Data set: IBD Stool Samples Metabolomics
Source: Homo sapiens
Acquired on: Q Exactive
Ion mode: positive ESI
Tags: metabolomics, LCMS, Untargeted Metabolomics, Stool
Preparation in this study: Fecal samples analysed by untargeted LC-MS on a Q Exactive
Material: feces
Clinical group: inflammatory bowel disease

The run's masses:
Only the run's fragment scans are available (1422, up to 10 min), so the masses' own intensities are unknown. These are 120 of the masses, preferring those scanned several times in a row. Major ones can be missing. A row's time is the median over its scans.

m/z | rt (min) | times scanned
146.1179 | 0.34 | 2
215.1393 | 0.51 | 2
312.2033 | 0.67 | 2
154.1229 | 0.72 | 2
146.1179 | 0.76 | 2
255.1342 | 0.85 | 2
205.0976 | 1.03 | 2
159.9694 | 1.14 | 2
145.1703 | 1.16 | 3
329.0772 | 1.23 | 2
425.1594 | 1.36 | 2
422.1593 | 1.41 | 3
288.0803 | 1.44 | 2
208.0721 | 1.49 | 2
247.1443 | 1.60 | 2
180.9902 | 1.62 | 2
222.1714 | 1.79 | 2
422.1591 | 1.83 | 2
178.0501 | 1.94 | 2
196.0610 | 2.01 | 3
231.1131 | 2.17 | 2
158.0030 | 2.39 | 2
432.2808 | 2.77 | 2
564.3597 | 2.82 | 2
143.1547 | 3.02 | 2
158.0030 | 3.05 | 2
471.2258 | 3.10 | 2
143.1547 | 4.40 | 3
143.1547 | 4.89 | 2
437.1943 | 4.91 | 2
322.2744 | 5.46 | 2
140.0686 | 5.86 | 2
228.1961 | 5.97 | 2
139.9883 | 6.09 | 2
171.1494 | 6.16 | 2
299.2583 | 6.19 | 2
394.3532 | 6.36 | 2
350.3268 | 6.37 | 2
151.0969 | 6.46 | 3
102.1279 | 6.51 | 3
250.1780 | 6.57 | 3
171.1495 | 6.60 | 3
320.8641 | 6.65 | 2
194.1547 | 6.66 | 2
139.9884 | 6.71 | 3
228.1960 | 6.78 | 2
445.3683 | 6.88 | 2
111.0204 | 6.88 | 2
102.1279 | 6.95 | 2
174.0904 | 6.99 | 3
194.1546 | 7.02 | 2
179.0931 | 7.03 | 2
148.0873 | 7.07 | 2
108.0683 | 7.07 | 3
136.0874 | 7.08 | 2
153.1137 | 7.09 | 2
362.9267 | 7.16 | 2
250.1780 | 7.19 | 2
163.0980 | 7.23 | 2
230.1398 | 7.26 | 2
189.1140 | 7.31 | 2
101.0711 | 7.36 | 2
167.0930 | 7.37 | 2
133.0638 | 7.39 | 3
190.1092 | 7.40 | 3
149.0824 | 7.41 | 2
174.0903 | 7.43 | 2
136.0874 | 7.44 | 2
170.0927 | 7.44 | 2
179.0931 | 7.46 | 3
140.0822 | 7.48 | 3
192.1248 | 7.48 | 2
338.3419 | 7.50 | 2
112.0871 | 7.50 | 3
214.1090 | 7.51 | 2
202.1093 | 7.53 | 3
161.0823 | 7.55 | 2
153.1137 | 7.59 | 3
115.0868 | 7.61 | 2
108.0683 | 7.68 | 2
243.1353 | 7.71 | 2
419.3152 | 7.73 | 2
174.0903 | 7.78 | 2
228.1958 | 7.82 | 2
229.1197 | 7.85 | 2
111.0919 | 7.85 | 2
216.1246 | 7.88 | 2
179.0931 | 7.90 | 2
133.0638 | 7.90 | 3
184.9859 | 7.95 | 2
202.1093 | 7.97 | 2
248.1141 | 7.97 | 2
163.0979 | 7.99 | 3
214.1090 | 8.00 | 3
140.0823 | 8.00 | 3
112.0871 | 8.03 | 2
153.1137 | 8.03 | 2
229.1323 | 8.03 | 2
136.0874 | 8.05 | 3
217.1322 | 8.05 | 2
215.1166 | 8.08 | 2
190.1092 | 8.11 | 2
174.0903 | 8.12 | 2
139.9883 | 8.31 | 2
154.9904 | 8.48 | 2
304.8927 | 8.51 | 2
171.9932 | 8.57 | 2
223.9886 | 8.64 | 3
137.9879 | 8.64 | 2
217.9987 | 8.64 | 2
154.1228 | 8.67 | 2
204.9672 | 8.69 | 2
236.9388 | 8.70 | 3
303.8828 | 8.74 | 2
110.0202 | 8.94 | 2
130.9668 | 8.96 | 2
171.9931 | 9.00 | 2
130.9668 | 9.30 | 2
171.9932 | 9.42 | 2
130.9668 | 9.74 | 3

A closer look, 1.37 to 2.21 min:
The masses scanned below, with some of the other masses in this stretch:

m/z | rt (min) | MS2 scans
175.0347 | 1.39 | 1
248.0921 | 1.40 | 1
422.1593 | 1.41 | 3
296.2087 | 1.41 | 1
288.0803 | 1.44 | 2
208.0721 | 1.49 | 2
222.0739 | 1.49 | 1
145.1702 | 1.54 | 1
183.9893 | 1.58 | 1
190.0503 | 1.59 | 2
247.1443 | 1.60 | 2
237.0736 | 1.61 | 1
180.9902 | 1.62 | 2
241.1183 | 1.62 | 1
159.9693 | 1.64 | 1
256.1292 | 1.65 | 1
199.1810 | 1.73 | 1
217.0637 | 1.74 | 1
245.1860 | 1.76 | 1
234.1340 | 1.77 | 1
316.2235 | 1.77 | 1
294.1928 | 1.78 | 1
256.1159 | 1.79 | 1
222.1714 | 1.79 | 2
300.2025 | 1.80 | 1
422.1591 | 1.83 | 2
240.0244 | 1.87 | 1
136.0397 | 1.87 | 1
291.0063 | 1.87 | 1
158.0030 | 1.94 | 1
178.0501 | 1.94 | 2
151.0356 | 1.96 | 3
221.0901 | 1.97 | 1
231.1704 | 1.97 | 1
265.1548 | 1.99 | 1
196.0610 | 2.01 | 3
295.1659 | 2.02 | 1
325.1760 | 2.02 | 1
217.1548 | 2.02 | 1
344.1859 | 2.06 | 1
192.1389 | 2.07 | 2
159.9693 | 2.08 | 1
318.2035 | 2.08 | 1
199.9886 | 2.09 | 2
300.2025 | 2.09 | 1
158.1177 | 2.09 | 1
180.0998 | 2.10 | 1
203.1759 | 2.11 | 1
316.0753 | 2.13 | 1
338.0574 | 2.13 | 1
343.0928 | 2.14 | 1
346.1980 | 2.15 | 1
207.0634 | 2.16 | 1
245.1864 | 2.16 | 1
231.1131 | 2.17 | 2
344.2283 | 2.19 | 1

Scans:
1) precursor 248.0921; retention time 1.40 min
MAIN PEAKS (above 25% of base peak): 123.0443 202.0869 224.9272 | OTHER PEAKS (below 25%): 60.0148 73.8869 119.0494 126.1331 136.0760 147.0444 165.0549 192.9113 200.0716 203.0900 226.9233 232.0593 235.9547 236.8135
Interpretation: Ion C13H14NO4+, likely [M+H]+ of C13H13NO4; structure open. (p = 0.96).
Fragment ions:
119.0494 C8H7O+
123.0443 C7H7O2+
136.0760 C8H10NO+
147.0444 C9H7O2+
165.0549 C9H9O3+ (C4H5NO lost)
200.0716 C12H10NO2+ (CH4O2 lost)
202.0869 C12H12NO2+ (CH2O2 lost)
Possible structures for C13H13NO4 [M+H]+ (probability):
2-(but-2-ynoylamino)-3-(4-hydroxyphenyl)propanoic acid, CC#CC(=O)NC(Cc1ccc(O)cc1)C(=O)O: 40%
none of these: 60%

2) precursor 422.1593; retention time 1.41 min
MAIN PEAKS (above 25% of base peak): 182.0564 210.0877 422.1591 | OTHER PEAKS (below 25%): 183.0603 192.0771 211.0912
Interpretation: [M+H]+ of C19H24ClN5O4; best candidate, uncertain: O=c1n(CCCN2CCN(c3ccc(O)c(Cl)c3)CC2)nc2n1C=CC(O)C2O. (p = 0.50).
Fragment ions:
182.0564 C7H8N3O3+
210.0877 C9H12N3O3+
422.1591 C19H25ClN5O4+ (precursor)
Possible structures for C19H24ClN5O4 [M+H]+ (probability):
O=c1n(CCCN2CCN(c3ccc(O)c(Cl)c3)CC2)nc2n1C=CC(O)C2O: 50%
none of these: 50%

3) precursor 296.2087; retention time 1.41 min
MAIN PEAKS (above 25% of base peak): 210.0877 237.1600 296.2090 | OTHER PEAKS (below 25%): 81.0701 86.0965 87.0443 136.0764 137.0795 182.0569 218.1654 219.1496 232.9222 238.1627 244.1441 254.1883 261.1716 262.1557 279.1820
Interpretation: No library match. Formula: undetermined. Precursor loses NH3 to 279.1820. Small ions: 87.0443 C4H7O2+, 86.0965 C5H12N+, 81.0701 C6H9+.

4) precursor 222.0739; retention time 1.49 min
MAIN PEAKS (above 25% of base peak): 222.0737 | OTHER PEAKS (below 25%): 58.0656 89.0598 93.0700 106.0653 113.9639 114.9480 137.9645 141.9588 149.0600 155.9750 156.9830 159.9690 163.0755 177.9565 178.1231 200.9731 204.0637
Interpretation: Ion formula probably C9H13NNaO4+. This ion alone may not settle the call.

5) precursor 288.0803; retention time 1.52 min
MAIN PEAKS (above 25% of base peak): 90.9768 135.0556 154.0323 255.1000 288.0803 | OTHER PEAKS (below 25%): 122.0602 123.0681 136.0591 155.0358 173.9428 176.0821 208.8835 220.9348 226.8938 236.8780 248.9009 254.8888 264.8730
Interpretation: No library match. Candidate ion formulas, none certain: C14H14N3O2S+, score 0.73. If right, neutral C14H13N3O2S, [M+H]+. Under C14H14N3O2S+: assigned product ions: 176.0821 C9H10N3O+, 154.0323 C7H8NOS+, 135.0556 C7H7N2O+, 122.0602 C7H8NO+.

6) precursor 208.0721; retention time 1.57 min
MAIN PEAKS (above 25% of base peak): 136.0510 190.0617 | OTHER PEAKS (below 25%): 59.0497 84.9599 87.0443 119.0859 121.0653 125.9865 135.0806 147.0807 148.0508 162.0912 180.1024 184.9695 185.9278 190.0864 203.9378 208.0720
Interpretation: Ion C9H10N3O3+, likely [M+H]+ of C9H9N3O3; structure open. (p = 0.91).
Fragment ions:
59.0497 C3H7O+
87.0443 C4H7O2+
121.0653 C8H9O+ (CHN3O2 lost)
136.0510 C6H6N3O+ (C3H4O2 lost)
148.0508 C7H6N3O+ (C2H4O2 lost)
190.0617 C9H8N3O2+ (H2O lost)
208.0720 C9H10N3O3+ (precursor)
Possible structures for C9H9N3O3 [M+H]+ (probability):
triazolopropionic acid, O=C(O)CCn1nc2ccccn2c1=O: 45%
none of these: 55%

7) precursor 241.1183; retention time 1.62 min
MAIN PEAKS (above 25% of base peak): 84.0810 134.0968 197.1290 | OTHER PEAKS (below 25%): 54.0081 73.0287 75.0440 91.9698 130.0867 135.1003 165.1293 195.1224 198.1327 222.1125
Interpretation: Ion C11H17N2O4+, likely [M+H]+ of C11H16N2O4; structure open. (p = 0.91).
Fragment ions:
73.0287 C3H5O2+
84.0810 C5H10N+
130.0867 C6H12NO2+
134.0968 C9H12N+
197.1290 C10H17N2O2+ (CO2 lost)
Possible structures for C11H16N2O4 [M+H]+ (probability):
NC(CCCCn1cccc1C(=O)O)C(=O)O (in silico): 12%
none of these: 88%

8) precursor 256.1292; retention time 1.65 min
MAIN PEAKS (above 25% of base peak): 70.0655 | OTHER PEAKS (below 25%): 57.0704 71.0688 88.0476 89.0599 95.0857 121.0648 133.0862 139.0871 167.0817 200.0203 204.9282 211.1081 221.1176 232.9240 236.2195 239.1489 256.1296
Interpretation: Composition C11H18N3O4+; not identified further. (p = 0.90).
Fragment ions:
57.0704 C4H9+
70.0655 C4H8N+
89.0599 C4H9O2+
133.0862 C6H13O3+
139.0871 C7H11N2O+
167.0817 C8H11N2O2+ (C3H7NO2 lost)
211.1081 C10H15N2O3+ (CH3NO lost)
256.1296 C11H18N3O4+ (precursor)

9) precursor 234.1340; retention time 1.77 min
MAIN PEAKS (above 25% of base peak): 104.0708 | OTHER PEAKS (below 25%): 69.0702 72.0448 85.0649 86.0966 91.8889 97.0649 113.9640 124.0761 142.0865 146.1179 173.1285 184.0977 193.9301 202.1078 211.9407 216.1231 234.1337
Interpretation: Ion C10H20NO5+, likely [M+H]+ of C10H19NO5; structure open. (p = 0.93). Likely class: Carboxylic acids and derivatives.
Fragment ions:
69.0702 C5H9+
72.0448 C3H6NO+
85.0649 C5H9O+
86.0966 C5H12N+
97.0649 C6H9O+
104.0708 C4H10NO2+
124.0761 C7H10NO+
142.0865 C7H12NO2+ (C3H8O3 lost)
146.1179 C7H16NO2+ (C3H4O3 lost)
184.0977 C9H14NO3+
202.1078 C9H16NO4+ (CH4O lost)
216.1231 C10H18NO4+ (H2O lost)
234.1337 C10H20NO5+ (precursor)
Possible structures for C10H19NO5 [M+H]+ (probability):
Methyl pantothenate, COC(=O)CCNC(=O)C(O)C(C)(C)CO: 24%
Hopantenic acid, CC(C)(CO)C(O)C(=O)NCCCC(=O)O: 3%
none of these: 73%

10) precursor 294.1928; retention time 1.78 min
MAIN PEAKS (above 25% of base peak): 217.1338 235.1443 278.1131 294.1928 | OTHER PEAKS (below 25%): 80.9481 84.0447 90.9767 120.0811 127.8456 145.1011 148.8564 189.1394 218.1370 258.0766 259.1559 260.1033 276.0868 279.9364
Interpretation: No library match. Formula: undetermined. Precursor loses H2O + NH3 to 259.1559. Small ions: 145.1011 C11H13+, 120.0811 C8H10N+, 84.0447 C4H6NO+.

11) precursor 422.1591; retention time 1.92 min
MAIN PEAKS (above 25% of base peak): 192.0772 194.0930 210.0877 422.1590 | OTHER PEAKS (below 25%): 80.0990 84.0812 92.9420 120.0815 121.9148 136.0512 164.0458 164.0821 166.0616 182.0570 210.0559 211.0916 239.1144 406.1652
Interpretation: [M+H]+ of C19H24ClN5O4; best candidate, uncertain: O=c1n(CCCN2CCN(c3ccc(O)c(Cl)c3)CC2)nc2n1C=CC(O)C2O. (p = 0.60). Likely class: Diazinanes.
Fragment ions:
84.0812 C5H10N+
120.0815 C8H10N+
136.0512 C6H6N3O+
164.0458 C7H6N3O2+
164.0821 C8H10N3O+
166.0616 C7H8N3O2+
182.0570 C7H8N3O3+
192.0772 C9H10N3O2+
194.0930 C9H12N3O2+
210.0559 C13H8NO2+
210.0877 C9H12N3O3+
239.1144 C10H15N4O3+
422.1590 C19H25ClN5O4+ (precursor)
Possible structures for C19H24ClN5O4 [M+H]+ (probability):
O=c1n(CCCN2CCN(c3ccc(O)c(Cl)c3)CC2)nc2n1C=CC(O)C2O: 60%
none of these: 40%

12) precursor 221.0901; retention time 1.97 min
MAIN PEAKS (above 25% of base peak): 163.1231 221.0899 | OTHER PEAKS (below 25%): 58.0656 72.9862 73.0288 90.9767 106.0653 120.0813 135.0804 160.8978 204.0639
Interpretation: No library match. Formula: undetermined. Small ions: 135.0804 C9H11O+, 120.0813 C8H10N+, 106.0653 C7H8N+, 73.0288 C3H5O2+, 58.0656 C3H8N+.

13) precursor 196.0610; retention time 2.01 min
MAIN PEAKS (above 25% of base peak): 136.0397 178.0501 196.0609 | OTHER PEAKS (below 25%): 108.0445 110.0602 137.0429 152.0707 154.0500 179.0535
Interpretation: Ion C9H10NO4+, likely [M+H]+ of C9H9NO4; structure open. (p = 0.97).
Fragment ions:
108.0445 C6H6NO+ (C3H4O3 lost)
136.0397 C7H6NO2+ (C2H4O2 lost)
152.0707 C8H10NO2+ (CO2 lost)
154.0500 C7H8NO3+ (C2H2O lost)
178.0501 C9H8NO3+ (H2O lost)
196.0609 C9H10NO4+ (precursor)

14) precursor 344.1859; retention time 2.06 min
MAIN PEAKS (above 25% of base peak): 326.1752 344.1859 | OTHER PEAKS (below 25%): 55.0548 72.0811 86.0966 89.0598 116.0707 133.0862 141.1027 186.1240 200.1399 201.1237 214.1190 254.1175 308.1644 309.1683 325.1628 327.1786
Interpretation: [M+H]+ of C20H25NO4. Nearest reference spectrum 6beta-Naltrexol, Oc1ccc2c3c1OC1C(O)CCC4(O)C(C2)N(CC2CC2)CCC314; the fit is partial, so an isomer is as likely.
Fragment ions:
55.0548 C4H7+
254.1175 C16H16NO2+ (C4H10O2 lost)
308.1644 C20H22NO2+ (2 H2O lost)
326.1752 C20H24NO3+ (H2O lost)
344.1859 C20H26NO4+ (precursor)

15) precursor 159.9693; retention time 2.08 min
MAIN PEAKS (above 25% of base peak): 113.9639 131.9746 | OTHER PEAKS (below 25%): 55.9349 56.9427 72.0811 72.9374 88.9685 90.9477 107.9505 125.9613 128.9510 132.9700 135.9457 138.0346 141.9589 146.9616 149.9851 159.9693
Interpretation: Reads as inorganic or metal-containing ion. (p = 0.80)

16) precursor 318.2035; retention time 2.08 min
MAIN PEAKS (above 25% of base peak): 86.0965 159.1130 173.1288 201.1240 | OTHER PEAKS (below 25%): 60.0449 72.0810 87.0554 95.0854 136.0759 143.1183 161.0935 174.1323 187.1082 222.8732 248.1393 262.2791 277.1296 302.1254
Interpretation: Ion C14H28N3O5+, likely [M+H]+ of C14H27N3O5; structure open. (p = 0.96).
Fragment ions:
60.0449 C2H6NO+
72.0810 C4H10N+
86.0965 C5H12N+
87.0554 C3H7N2O+
95.0854 C7H11+
136.0759 C8H10NO+
143.1183 C7H15N2O+
159.1130 C7H15N2O2+
173.1288 C8H17N2O2+
187.1082 C8H15N2O3+
201.1240 C9H17N2O3+
248.1393 C13H18N3O2+
Possible structures for C14H27N3O5 [M+H]+ (probability):
Ser-Val-Ile, CCC(C)C(NC(=O)C(NC(=O)C(N)CO)C(C)C)C(=O)O: 20%
Ser-Val-Leu, CC(C)CC(NC(=O)C(NC(=O)C(N)CO)C(C)C)C(=O)O: 15%
Ser-Leu-Val, CC(C)CC(NC(=O)C(N)CO)C(=O)NC(C(=O)O)C(C)C: 7%
none of these: 58%

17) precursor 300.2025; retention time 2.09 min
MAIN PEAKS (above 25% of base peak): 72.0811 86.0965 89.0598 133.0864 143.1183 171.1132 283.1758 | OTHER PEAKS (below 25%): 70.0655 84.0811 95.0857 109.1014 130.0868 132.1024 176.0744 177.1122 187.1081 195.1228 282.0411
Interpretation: Composition C12H30NO7+; not identified further. (p = 1.00). Likely class: Organooxygen compounds.
Fragment ions:
89.0598 C4H9O2+
95.0857 C7H11+
109.1014 C8H13+
133.0864 C6H13O3+
195.1228 C8H19O5+
283.1758 C12H27O7+ (NH3 lost)

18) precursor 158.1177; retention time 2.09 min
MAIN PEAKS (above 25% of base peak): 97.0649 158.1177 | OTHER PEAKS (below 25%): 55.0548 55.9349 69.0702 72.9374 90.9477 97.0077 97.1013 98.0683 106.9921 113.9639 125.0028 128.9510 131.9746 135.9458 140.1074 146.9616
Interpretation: Composition C8H16NO2+; not identified further.

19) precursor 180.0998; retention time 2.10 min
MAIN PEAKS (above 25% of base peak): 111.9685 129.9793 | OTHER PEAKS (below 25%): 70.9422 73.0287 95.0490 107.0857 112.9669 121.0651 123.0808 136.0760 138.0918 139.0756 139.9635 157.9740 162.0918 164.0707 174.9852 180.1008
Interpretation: Composition C8H15NNaO2+; not identified further. This ion alone may not settle the call. Much of the strong signal is not assigned to this ion.

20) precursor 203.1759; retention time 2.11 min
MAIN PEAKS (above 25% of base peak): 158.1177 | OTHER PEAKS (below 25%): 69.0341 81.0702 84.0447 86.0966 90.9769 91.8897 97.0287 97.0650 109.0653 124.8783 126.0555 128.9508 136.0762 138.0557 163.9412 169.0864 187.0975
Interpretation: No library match. Candidate ion formulas, none certain: C10H23N2O2+, score 0.10. Precursor loses C2H7N to 158.1177. Small ions: 158.1177 C8H16NO2+, 86.0966 C5H12N+, 81.0702 C6H9+.

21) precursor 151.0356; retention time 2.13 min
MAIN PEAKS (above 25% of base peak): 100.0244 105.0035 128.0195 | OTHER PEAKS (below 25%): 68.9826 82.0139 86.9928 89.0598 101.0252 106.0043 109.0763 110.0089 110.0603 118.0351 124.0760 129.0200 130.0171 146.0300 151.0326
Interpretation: Reads as magnesium adduct ion (MgC5H7N2O2+). (p = 0.79)

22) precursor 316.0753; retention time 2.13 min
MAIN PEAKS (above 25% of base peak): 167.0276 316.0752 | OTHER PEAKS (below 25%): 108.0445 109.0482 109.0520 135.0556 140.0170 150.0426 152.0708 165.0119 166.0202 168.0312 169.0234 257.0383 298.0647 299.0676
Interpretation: Ion C15H14N3O3S+, likely [M+H]+ of C15H13N3O3S; structure open. (p = 0.85).
Fragment ions:
108.0445 C6H6NO+
135.0556 C7H7N2O+
152.0708 C8H10NO2+
165.0119 C7H5N2OS+
167.0276 C7H7N2OS+
298.0647 C15H12N3O2S+ (H2O lost)
316.0752 C15H14N3O3S+ (precursor)

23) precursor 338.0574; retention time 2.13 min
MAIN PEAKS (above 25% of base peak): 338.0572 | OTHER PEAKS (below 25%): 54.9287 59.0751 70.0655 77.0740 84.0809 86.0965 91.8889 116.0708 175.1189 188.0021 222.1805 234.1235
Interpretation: Comes out with scan 22, and together they fit one molecule, C15H13N3O3S, as [M+H]+ there and [M+Na]+ here. So this ion is probably C15H13N3NaO3S+.

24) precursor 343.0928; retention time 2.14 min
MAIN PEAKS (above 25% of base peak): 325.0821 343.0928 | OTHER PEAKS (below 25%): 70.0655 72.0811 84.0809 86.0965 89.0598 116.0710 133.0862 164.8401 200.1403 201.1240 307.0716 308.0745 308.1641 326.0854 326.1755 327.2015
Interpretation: Composition C17H15N2O6+; not identified further. (p = 0.95).
Fragment ions:
70.0655 C4H8N+
307.0716 C17H11N2O4+ (2 H2O lost)
325.0821 C17H13N2O5+ (H2O lost)
343.0928 C17H15N2O6+ (precursor)

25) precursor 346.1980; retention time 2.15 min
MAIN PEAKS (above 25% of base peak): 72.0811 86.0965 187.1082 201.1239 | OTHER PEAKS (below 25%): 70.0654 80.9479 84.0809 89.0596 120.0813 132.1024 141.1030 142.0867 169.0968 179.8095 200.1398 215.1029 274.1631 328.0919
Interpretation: Tentatively Asp-Val-Leu, CC(C)CC(NC(=O)C(NC(=O)C(N)CC(=O)O)C(C)C)C(=O)O or a related isomer (C15H27N3O6, [M+H]+). (p = 0.50).
Fragment ions:
70.0654 C4H8N+
72.0811 C4H10N+
84.0809 C5H10N+
86.0965 C5H12N+
89.0596 C4H9O2+
120.0813 C8H10N+
132.1024 C6H14NO2+
141.1030 C7H13N2O+
142.0867 C7H12NO2+
169.0968 C8H13N2O2+
187.1082 C8H15N2O3+
200.1398 C9H18N3O2+
201.1239 C9H17N2O3+
215.1029 C9H15N2O4+
Possible structures for C15H27N3O6 [M+H]+ (probability):
Asp-Val-Leu, CC(C)CC(NC(=O)C(NC(=O)C(N)CC(=O)O)C(C)C)C(=O)O: 29%
Asp-Val-Ile, CCC(C)C(NC(=O)C(NC(=O)C(N)CC(=O)O)C(C)C)C(=O)O: 12%
none of these: 59%

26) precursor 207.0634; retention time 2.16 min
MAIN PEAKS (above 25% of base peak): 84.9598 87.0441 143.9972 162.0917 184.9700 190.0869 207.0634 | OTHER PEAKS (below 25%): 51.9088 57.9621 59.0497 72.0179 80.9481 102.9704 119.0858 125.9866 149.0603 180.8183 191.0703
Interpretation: Ion formula probably C9H12NaO4+. This ion alone may not settle the call.

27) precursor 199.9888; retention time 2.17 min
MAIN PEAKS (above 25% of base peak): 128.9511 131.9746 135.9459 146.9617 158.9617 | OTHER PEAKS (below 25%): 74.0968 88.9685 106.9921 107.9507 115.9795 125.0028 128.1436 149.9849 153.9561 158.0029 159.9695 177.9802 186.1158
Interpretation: Reads as inorganic or metal-containing ion. (p = 0.80)

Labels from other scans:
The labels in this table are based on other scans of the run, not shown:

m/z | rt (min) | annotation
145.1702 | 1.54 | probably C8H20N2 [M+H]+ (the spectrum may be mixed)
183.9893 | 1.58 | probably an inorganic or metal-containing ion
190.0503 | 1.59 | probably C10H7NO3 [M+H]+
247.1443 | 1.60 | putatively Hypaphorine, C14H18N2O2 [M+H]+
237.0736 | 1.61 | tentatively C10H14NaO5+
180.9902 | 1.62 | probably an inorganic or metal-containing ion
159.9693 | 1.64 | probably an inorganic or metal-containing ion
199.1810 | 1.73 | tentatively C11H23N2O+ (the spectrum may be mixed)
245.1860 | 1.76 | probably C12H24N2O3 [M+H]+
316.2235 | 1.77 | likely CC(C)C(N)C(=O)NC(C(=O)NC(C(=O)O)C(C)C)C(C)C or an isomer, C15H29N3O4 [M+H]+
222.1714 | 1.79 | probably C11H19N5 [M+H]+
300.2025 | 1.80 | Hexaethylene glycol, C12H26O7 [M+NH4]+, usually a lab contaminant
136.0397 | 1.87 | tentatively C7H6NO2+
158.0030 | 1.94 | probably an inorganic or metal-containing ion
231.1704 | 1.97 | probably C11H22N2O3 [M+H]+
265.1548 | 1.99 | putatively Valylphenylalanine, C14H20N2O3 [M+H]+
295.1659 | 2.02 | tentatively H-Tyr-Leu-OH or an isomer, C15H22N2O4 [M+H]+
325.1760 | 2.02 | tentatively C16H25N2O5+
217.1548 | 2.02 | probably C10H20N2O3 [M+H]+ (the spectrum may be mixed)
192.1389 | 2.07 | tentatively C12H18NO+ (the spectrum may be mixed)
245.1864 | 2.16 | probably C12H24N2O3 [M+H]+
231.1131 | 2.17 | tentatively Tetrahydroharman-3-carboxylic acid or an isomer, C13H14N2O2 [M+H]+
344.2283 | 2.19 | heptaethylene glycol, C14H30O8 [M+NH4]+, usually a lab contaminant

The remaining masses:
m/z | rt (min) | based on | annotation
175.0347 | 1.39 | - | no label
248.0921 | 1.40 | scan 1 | probably C13H13NO4 [M+H]+
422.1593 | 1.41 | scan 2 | tentatively O=c1n(CCCN2CCN(c3ccc(O)c(Cl)c3)CC2)nc2n1C=CC(O)C2O, C19H24ClN5O4 [M+H]+
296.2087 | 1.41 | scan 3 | no label
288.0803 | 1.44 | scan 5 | no label
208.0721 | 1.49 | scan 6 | probably C9H9N3O3 [M+H]+
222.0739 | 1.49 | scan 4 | tentatively C9H13NNaO4+
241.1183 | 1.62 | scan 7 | probably C11H16N2O4 [M+H]+
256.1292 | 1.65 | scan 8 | C11H18N3O4+
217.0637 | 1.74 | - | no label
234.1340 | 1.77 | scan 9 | probably C10H19NO5 [M+H]+
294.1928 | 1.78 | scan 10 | no label
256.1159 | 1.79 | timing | probably [M+Na]+ of the molecule that gives 234.1340 (C10H19NO5)
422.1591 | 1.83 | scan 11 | tentatively O=c1n(CCCN2CCN(c3ccc(O)c(Cl)c3)CC2)nc2n1C=CC(O)C2O, C19H24ClN5O4 [M+H]+
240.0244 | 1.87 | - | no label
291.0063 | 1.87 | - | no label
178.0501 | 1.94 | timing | probably [M+H-H2O]+ of the molecule that gives 196.0610 (C9H9NO4)
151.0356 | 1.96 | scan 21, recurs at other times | probably a magnesium adduct ion (perhaps background, or a peak's tail)
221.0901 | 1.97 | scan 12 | no label
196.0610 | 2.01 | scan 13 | probably C9H9NO4 [M+H]+
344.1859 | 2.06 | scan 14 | tentatively 6beta-Naltrexol or an isomer, C20H25NO4 [M+H]+
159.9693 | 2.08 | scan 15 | probably an inorganic or metal-containing ion
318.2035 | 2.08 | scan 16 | probably C14H27N3O5 [M+H]+
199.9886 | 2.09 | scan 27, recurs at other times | probably an inorganic or metal-containing ion (perhaps background, or a peak's tail)
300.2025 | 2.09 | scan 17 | C12H30NO7+
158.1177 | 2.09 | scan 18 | probably C8H16NO2+
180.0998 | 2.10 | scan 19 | probably C8H15NNaO2+ (the spectrum may be mixed)
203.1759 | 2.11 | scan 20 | no label
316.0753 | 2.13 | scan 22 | probably C15H13N3O3S [M+H]+
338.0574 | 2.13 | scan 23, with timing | probably [M+Na]+ of the molecule that gives 316.0753 (C15H13N3O3S)
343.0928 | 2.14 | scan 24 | C17H15N2O6+
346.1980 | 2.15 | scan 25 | tentatively Asp-Val-Leu or an isomer, C15H27N3O6 [M+H]+
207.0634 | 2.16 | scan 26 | tentatively C9H12NaO4+

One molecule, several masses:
- At 1.77 min, 2 masses probably come from one molecule, C10H19NO5: 234.1340 [M+H]+ and 256.1159 [M+Na]+.
- At 2.01 min, 2 masses probably come from one molecule, C9H9NO4: 196.0610 [M+H]+ and 178.0501 [M+H-H2O]+.
- At 2.13 min, 2 masses probably come from one molecule, C15H13N3O3S: 316.0753 [M+H]+ and 338.0574 [M+Na]+.